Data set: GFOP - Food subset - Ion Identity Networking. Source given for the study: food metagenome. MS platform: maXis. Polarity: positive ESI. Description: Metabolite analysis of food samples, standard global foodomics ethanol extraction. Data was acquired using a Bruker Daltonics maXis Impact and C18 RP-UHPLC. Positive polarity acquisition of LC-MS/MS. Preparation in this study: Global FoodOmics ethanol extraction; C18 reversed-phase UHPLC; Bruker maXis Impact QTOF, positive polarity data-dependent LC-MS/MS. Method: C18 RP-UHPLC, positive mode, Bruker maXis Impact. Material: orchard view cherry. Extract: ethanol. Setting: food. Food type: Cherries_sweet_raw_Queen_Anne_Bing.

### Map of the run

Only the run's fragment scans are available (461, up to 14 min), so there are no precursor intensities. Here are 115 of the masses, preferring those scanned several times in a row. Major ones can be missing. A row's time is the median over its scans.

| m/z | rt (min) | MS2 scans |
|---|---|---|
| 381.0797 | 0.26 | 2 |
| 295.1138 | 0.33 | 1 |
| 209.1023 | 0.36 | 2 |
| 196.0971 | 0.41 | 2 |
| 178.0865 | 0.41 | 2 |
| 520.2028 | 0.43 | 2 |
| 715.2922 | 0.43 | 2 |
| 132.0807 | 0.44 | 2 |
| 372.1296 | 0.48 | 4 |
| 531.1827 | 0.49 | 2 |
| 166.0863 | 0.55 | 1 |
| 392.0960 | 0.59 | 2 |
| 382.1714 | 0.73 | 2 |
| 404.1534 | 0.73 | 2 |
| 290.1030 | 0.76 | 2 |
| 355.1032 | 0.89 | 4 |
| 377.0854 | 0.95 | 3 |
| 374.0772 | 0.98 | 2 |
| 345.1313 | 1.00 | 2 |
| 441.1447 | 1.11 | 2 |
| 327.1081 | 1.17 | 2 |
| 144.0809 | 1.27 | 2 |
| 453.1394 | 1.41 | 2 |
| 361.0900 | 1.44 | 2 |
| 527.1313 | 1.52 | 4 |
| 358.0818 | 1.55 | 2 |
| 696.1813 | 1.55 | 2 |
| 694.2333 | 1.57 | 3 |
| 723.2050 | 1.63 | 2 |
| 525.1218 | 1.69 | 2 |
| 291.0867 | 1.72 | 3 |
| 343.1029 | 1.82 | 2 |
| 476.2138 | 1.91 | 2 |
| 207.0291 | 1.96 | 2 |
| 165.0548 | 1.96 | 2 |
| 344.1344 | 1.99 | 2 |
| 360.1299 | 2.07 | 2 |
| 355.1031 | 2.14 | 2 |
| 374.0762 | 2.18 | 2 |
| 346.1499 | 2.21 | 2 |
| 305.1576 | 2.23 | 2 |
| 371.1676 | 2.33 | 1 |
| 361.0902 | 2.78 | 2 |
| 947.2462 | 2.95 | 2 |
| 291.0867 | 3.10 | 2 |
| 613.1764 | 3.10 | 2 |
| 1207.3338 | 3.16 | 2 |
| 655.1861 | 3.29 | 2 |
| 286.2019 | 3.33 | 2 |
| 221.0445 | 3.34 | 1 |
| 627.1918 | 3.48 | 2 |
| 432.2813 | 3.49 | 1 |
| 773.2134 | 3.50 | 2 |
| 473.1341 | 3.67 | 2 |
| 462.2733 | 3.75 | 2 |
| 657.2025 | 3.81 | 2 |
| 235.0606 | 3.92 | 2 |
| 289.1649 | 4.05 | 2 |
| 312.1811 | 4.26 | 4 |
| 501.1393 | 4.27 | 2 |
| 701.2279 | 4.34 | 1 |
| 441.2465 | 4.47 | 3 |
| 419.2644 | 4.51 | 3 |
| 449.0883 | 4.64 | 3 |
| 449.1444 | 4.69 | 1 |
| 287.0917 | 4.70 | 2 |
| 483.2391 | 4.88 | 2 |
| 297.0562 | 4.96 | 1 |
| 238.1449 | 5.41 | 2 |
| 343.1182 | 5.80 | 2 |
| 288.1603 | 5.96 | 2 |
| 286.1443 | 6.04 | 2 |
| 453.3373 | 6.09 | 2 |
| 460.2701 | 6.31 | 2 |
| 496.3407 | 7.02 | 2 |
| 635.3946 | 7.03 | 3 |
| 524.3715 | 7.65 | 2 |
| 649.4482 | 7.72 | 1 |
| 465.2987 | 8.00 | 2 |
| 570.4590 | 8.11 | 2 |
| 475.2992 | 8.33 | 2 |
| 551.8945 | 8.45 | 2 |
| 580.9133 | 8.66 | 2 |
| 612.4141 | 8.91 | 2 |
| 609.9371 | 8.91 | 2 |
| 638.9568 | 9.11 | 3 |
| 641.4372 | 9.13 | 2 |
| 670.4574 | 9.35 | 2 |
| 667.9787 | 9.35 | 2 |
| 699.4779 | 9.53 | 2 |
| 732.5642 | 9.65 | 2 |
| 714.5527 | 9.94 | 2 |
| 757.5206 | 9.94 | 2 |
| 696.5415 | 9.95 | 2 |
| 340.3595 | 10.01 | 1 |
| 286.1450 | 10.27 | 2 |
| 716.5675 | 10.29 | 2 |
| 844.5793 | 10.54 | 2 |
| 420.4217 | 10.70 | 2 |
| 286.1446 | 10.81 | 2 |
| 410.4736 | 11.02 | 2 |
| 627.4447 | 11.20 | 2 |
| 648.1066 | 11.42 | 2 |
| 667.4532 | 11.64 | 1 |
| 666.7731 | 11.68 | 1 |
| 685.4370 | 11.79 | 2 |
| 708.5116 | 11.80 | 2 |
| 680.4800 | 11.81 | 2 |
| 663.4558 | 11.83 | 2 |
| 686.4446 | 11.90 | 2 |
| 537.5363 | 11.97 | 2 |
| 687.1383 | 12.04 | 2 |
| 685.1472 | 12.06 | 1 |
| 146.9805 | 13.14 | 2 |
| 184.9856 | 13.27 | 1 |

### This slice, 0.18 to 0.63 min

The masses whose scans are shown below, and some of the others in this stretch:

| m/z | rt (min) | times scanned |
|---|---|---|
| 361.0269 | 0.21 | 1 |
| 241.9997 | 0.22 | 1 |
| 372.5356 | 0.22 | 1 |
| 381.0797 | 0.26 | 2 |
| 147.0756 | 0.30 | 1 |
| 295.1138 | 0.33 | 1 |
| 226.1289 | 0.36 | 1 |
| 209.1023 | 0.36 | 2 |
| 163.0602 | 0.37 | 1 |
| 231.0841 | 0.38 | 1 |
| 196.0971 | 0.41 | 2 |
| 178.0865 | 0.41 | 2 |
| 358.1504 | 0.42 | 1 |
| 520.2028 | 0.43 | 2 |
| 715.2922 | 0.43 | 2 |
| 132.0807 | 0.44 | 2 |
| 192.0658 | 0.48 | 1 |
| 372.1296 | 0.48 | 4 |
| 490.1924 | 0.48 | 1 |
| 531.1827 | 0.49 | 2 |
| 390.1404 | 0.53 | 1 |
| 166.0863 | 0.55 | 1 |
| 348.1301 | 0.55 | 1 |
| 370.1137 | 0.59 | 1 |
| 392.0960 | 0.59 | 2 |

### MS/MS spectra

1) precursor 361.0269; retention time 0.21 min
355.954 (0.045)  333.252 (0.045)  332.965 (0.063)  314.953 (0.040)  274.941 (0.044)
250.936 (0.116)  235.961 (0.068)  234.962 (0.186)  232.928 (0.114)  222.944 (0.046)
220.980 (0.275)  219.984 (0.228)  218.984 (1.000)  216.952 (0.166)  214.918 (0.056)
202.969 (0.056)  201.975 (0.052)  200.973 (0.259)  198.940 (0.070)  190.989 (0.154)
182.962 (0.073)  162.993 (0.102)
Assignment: Reads as inorganic or metal-containing ion. Estimated probability 0.80.

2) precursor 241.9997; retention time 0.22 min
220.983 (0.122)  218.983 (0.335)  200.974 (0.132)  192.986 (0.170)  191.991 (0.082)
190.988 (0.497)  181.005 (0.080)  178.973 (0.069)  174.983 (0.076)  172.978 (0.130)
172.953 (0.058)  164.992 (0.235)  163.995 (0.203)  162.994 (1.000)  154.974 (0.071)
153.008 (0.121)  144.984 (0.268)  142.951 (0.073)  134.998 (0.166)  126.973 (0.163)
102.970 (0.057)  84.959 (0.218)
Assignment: Reads as inorganic or metal-containing ion. Estimated probability 0.80.

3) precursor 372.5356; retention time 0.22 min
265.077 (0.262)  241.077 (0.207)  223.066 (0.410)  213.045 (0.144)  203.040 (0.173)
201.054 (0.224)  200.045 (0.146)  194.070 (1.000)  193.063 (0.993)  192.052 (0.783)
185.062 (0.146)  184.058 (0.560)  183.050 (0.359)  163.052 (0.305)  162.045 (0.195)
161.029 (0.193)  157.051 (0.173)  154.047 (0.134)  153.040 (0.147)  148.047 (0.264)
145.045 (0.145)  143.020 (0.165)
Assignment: Unassigned.

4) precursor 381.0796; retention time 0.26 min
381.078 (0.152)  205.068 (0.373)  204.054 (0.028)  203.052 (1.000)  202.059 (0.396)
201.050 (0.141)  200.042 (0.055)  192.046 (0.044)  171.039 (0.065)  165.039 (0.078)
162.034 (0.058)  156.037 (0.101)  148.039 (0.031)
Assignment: Ion formula C15H18NaO10+; adduct and structure open. A better scan would help confirm this.

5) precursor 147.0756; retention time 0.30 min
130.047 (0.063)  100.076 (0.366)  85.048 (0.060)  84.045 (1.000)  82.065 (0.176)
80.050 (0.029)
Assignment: Low-mass fragments fit 100.076 C5H10NO+, 84.045 C4H6NO+, 82.065 C5H8N+.

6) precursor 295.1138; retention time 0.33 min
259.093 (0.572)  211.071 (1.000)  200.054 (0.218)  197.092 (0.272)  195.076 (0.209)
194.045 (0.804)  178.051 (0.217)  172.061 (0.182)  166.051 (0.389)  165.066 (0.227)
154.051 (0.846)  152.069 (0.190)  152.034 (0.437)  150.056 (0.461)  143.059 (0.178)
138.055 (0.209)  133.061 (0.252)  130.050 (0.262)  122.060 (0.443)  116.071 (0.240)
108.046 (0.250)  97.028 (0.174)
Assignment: Ion C10H19N2O8+, likely [M+H]+ of C10H18N2O8; structure open. Estimated probability 0.98.
Candidates for C10H18N2O8 [M+H]+, with the chance of each:
  15% NC(=O)CC(NC(C=O)C(O)C(O)C(O)CO)C(=O)O (in silico)
  12% Fructose-asparagine, NC(=O)CC(NCC(=O)C(O)C(O)C(O)CO)C(=O)O
  5% NC(=O)CC(NCC1(O)OCC(O)C(O)C1O)C(=O)O
  68% other
Peak formulas, by exact mass:
  259.093 C10H15N2O6+ (loss of 2 H2O)
  211.071 C9H11N2O4+
  197.092 C9H13N2O3+
  195.076 C9H11N2O3+
  194.045 C9H8NO4+
  178.051 C9H8NO3+
  172.061 C7H10NO4+
  165.066 C8H9N2O2+
  154.051 C7H8NO3+
  152.034 C7H6NO3+
  150.056 C8H8NO2+
  138.055 C7H8NO2+
  133.061 C4H9N2O3+
  130.050 C5H8NO3+
  122.060 C7H8NO+
  116.071 C5H10NO2+
  97.028 C5H5O2+

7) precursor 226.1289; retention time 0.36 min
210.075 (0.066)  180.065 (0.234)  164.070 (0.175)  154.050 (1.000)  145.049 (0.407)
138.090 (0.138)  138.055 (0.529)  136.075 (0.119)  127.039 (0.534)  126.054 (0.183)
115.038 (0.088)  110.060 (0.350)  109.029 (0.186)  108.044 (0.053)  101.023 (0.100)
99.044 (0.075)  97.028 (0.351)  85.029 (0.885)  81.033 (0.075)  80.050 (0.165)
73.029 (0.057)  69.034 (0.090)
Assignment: Tentative composition C8H20NO6+. Estimated probability 0.61.
Peak formulas, by exact mass:
  145.049 C6H9O4+
  127.039 C6H7O3+
  115.038 C5H7O3+
  109.029 C6H5O2+
  101.023 C4H5O3+
  99.044 C5H7O2+
  97.028 C5H5O2+
  85.029 C4H5O2+
  81.033 C5H5O+
  73.029 C3H5O2+
  69.034 C4H5O+

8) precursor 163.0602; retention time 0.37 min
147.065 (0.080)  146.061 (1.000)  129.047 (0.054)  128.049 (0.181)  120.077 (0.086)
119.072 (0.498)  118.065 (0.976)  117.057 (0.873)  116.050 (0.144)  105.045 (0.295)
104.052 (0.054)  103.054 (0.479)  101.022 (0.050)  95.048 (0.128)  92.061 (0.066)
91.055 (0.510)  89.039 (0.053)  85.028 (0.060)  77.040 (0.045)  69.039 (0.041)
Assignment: Tentative composition C6H11O5+. Some main peaks are unassigned, so the spectrum may be mixed.

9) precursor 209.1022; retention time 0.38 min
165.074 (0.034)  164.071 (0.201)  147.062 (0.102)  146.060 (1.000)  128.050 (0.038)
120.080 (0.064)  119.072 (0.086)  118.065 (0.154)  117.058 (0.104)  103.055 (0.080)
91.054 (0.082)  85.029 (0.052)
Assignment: Ion formula C8H17O6+; adduct and structure open. A better scan would help confirm this. Some main peaks are unassigned, so the spectrum may be mixed.

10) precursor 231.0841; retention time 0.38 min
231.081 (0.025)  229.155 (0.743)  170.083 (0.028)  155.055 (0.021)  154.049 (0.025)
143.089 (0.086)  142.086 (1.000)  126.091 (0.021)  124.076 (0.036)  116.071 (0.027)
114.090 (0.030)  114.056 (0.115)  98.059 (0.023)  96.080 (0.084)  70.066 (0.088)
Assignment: Ion formula C8H16NaO6+; adduct and structure open. This ion alone may not settle the call. Some main peaks are unassigned, so the spectrum may be mixed.

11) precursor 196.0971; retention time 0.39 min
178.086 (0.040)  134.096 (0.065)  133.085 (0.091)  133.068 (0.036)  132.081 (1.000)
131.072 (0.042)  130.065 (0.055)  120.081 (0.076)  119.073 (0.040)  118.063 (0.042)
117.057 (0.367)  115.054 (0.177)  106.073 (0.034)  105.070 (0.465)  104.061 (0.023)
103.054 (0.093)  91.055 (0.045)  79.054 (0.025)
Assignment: Ion formula C10H14NO3+; adduct and structure open. Estimated probability 1.00. Likely class: Carboxylic acids and derivatives.
Peak formulas, by exact mass:
  178.086 C10H12NO2+ (loss of H2O)
  134.096 C9H12N+ (loss of CH2O3)
  132.081 C9H10N+ (loss of CH2O2 + H2O)
  130.065 C9H8N+
  120.081 C8H10N+ (loss of C2H4O3)
  117.057 C8H7N+•
  115.054 C9H7+
  105.070 C8H9+ (loss of C2H5NO3)
  103.054 C8H7+ (loss of C2H7NO3)
  91.055 C7H7+

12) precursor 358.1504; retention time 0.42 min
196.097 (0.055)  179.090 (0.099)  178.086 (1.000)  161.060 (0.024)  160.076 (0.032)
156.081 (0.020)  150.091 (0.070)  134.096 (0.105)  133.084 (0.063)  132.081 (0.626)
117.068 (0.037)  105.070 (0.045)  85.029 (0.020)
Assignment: Ion C16H24NO8+, likely [M+H]+ of C16H23NO8; structure open. Estimated probability 0.97. Likely class: Carboxylic acids and derivatives.
Peak formulas, by exact mass:
  196.097 C10H14NO3+
  178.086 C10H12NO2+
  150.091 C9H12NO+
  134.096 C9H12N+
  132.081 C9H10N+
  105.070 C8H9+

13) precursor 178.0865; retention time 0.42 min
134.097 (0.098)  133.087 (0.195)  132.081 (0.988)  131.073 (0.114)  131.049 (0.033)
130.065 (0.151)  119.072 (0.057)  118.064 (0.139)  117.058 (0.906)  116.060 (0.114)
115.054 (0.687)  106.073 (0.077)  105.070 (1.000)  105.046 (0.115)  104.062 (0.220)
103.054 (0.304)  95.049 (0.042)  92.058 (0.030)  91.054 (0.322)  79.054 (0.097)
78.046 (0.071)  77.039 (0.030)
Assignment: Ion formula C10H12NO2+; adduct and structure open. Estimated probability 1.00.
Peak formulas, by exact mass:
  134.097 C9H12N+ (loss of CO2)
  132.081 C9H10N+ (loss of CH2O2)
  131.073 C9H9N+•
  130.065 C9H8N+ (loss of CH4O2)
  117.058 C8H7N+•
  115.054 C9H7+ (loss of CH5NO2)
  105.070 C8H9+ (loss of C2H3NO2)
  104.062 C8H8+•
  103.054 C8H7+ (loss of C2H5NO2)
  95.049 C6H7O+ (loss of C4H5NO)
  91.054 C7H7+ (loss of C3H5NO2)
  79.054 C6H7+ (loss of C4H5NO2)

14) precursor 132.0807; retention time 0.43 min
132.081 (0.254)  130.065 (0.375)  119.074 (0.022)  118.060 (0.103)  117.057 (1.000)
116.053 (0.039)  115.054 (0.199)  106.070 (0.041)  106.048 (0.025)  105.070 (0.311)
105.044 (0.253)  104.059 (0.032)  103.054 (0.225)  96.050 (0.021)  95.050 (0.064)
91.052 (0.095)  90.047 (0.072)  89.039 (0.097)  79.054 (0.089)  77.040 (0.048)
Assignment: Ion formula C9H10N+; adduct and structure open. Estimated probability 1.00. Likely class: Indoles and derivatives.
Peak formulas, by exact mass:
  132.081 C9H10N+ precursor
  117.057 C8H7N+•
  115.054 C9H7+ (loss of NH3)
  105.070 C8H9+ (loss of HCN)
  103.054 C8H7+ (loss of CH3N)
  89.039 C7H5+ (loss of C2H5N)
  79.054 C6H7+ (loss of C3H3N)
  77.040 C6H5+ (loss of C3H5N)

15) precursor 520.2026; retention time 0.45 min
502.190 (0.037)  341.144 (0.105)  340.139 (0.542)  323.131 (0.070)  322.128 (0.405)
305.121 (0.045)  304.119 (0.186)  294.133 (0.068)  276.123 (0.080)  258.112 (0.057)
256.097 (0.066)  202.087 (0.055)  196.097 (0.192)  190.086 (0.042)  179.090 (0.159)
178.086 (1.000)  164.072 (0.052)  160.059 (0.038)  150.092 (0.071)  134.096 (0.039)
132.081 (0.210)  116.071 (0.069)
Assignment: Ion C22H34NO13+, likely [M+H]+ of C22H33NO13; structure open. Estimated probability 0.97.
Peak formulas, by exact mass:
  340.139 C16H22NO7+
  322.128 C16H20NO6+
  294.133 C15H20NO5+
  276.123 C15H18NO4+
  258.112 C15H16NO3+
  256.097 C15H14NO3+
  202.087 C12H12NO2+
  196.097 C10H14NO3+
  190.086 C11H12NO2+
  178.086 C10H12NO2+
  164.072 C9H10NO2+
  150.092 C9H12NO+
  132.081 C9H10N+
  116.071 C5H10NO2+

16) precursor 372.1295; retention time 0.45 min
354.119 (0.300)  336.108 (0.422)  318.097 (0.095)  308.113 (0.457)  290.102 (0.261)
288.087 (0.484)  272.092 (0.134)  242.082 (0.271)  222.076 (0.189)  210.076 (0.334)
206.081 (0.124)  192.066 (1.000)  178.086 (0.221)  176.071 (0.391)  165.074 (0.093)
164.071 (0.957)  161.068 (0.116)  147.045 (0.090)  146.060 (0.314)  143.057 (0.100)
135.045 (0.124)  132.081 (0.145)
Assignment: Ion C16H22NO9+, likely [M+H]+ of C16H21NO9; structure open. Estimated probability 0.98. Likely class: Carboxylic acids and derivatives.
Peak formulas, by exact mass:
  354.119 C16H20NO8+ (loss of H2O)
  336.108 C16H18NO7+ (loss of 2 H2O)
  318.097 C16H16NO6+ (loss of 3 H2O)
  308.113 C15H18NO6+ (loss of CH2O2 + H2O)
  290.102 C15H16NO5+
  288.087 C15H14NO5+
  272.092 C15H14NO4+
  242.082 C14H12NO3+
  222.076 C11H12NO4+
  210.076 C10H12NO4+
  206.081 C11H12NO3+
  192.066 C10H10NO3+
  178.086 C10H12NO2+
  176.071 C10H10NO2+
  164.071 C9H10NO2+
  146.060 C9H8NO+
  135.045 C8H7O2+
  132.081 C9H10N+

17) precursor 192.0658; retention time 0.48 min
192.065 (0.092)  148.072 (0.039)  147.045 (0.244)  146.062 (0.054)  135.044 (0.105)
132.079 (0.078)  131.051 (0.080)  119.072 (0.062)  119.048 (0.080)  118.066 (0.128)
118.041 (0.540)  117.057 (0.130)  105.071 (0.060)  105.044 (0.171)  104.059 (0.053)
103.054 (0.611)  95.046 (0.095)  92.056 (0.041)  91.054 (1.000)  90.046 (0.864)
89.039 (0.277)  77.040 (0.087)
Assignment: Ion formula C10H10NO3+; adduct and structure open. Estimated probability 0.99.
Peak formulas, by exact mass:
  192.065 C10H10NO3+ precursor
  147.045 C9H7O2+ (loss of CH3NO)
  135.044 C8H7O2+ (loss of C2H3NO)
  119.048 C8H7O+ (loss of C2H3NO2)
  118.066 C8H8N+ (loss of C2H2O3)
  118.041 C8H6O+•
  117.057 C8H7N+•
  105.071 C8H9+ (loss of C2HNO3)
  103.054 C8H7+ (loss of C2H3NO3)
  91.054 C7H7+
  90.046 C7H6+•
  89.039 C7H5+

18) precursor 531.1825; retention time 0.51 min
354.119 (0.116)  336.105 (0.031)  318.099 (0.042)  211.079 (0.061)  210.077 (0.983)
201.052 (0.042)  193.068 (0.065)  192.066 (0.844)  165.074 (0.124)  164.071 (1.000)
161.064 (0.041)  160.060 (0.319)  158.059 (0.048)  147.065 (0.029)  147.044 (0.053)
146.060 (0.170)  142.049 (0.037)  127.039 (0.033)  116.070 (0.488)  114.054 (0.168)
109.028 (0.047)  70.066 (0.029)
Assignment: Low-mass fragments fit 116.070 C5H10NO2+, 114.054 C5H8NO2+.

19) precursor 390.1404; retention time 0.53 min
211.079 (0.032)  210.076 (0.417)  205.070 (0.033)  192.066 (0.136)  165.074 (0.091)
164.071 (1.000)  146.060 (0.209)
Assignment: Ion formula C16H24NO10+; adduct and structure open. Estimated probability 0.99.
Peak formulas, by exact mass:
  210.076 C10H12NO4+
  192.066 C10H10NO3+
  164.071 C9H10NO2+
  146.060 C9H8NO+

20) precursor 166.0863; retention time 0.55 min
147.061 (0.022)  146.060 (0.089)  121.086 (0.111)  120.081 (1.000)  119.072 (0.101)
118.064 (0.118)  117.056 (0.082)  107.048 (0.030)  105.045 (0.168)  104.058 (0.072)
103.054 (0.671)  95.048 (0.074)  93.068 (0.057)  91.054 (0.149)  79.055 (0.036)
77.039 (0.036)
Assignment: [M+H]+ of C9H11NO2; best candidate, uncertain: Phenylalanine, NC(Cc1ccccc1)C(=O)O. Estimated probability 0.65.
Candidates for C9H11NO2 [M+H]+, with the chance of each:
  65% Phenylalanine, NC(Cc1ccccc1)C(=O)O
  35% other
Peak formulas, by exact mass:
  120.081 C8H10N+ (loss of CH2O2)
  103.054 C8H7+ (loss of CH5NO2)
  95.048 C6H7O+ (loss of C3H5NO)
  91.054 C7H7+ (loss of C2H5NO2)

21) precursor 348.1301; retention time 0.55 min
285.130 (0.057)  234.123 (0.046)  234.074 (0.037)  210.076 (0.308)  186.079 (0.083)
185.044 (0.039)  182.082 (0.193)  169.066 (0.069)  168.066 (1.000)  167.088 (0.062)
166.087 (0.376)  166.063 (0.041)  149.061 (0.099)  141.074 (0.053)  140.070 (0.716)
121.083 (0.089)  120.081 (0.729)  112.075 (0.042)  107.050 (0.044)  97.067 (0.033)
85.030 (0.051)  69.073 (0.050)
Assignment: Tentative composition C14H22NO9+. Estimated probability 0.56.
Peak formulas, by exact mass:
  210.076 C10H12NO4+
  182.082 C9H12NO3+
  168.066 C8H10NO3+
  140.070 C7H10NO2+
  120.081 C8H10N+
  112.075 C6H10NO+
  107.050 C7H7O+

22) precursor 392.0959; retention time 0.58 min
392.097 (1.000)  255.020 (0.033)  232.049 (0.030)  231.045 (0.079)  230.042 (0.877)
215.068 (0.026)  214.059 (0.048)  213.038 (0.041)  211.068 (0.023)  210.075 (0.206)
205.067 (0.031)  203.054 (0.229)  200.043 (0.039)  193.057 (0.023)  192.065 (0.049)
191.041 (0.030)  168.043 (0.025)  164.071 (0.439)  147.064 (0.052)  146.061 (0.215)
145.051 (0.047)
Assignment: Ion C16H19NNaO9+, likely [M+Na]+ of C16H19NO9; structure open. This ion alone may not settle the call. Estimated probability 0.84.
Peak formulas, by exact mass:
  392.097 C16H19NNaO9+ precursor
  230.042 C10H9NNaO4+
  192.065 C10H10NO3+
  164.071 C9H10NO2+
  146.061 C9H8NO+

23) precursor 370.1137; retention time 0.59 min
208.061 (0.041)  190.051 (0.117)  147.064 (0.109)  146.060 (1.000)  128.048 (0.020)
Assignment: Appears at about the same time as scan 22, and the two masses fit one molecule, C16H19NO9, as [M+Na]+ there and [M+H]+ here. That would make the ion C16H20NO9+.
Candidates for C16H19NO9 [M+H]+, with the chance of each:
  9% O=C(O)CC1(O)C(=O)N(C2OC(CO)C(O)C(O)C2O)c2ccccc21
  5% O=C(O)CC1(OC2OC(CO)C(O)C(O)C2O)C(=O)Nc2ccccc21
  86% other
Peak formulas, by exact mass:
  208.061 C10H10NO4+
  190.051 C10H8NO3+
  146.060 C9H8NO+

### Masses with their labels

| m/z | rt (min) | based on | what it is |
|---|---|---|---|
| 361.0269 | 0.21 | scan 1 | probably an inorganic or metal-containing ion |
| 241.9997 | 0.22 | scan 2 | probably an inorganic or metal-containing ion |
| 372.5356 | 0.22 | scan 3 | no label |
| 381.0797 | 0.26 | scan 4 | probably C15H18NaO10+ |
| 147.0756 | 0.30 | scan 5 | no label |
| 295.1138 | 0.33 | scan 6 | probably C10H18N2O8 [M+H]+ |
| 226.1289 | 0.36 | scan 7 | tentatively C8H20NO6+ |
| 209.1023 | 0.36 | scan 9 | probably C8H17O6+ (the spectrum may be mixed) |
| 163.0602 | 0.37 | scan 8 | tentatively C6H11O5+ (the spectrum may be mixed) |
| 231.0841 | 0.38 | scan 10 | probably C8H16NaO6+ (the spectrum may be mixed) |
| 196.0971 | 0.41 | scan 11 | C10H14NO3+ |
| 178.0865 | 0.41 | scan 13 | C10H12NO2+ |
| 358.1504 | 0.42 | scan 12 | probably C16H23NO8 [M+H]+ |
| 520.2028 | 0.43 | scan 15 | probably C22H33NO13 [M+H]+ |
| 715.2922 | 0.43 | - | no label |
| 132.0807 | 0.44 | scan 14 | C9H10N+ |
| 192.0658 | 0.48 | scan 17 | C10H10NO3+ |
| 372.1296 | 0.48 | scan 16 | probably C16H21NO9 [M+H]+ |
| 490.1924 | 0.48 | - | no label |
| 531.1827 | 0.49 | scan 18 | no label |
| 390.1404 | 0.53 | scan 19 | C16H24NO10+ |
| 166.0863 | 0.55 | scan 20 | tentatively Phenylalanine, C9H11NO2 [M+H]+ |
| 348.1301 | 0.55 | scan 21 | tentatively C14H22NO9+ |
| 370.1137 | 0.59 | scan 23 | probably C16H19NO9 [M+H]+ |
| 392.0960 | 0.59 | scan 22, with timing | probably [M+Na]+ of the molecule that gives 370.1137 (C16H19NO9) |

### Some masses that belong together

- At 0.59 min, 2 masses probably come from one molecule, C16H19NO9: 370.1137 [M+H]+ and 392.0960 [M+Na]+.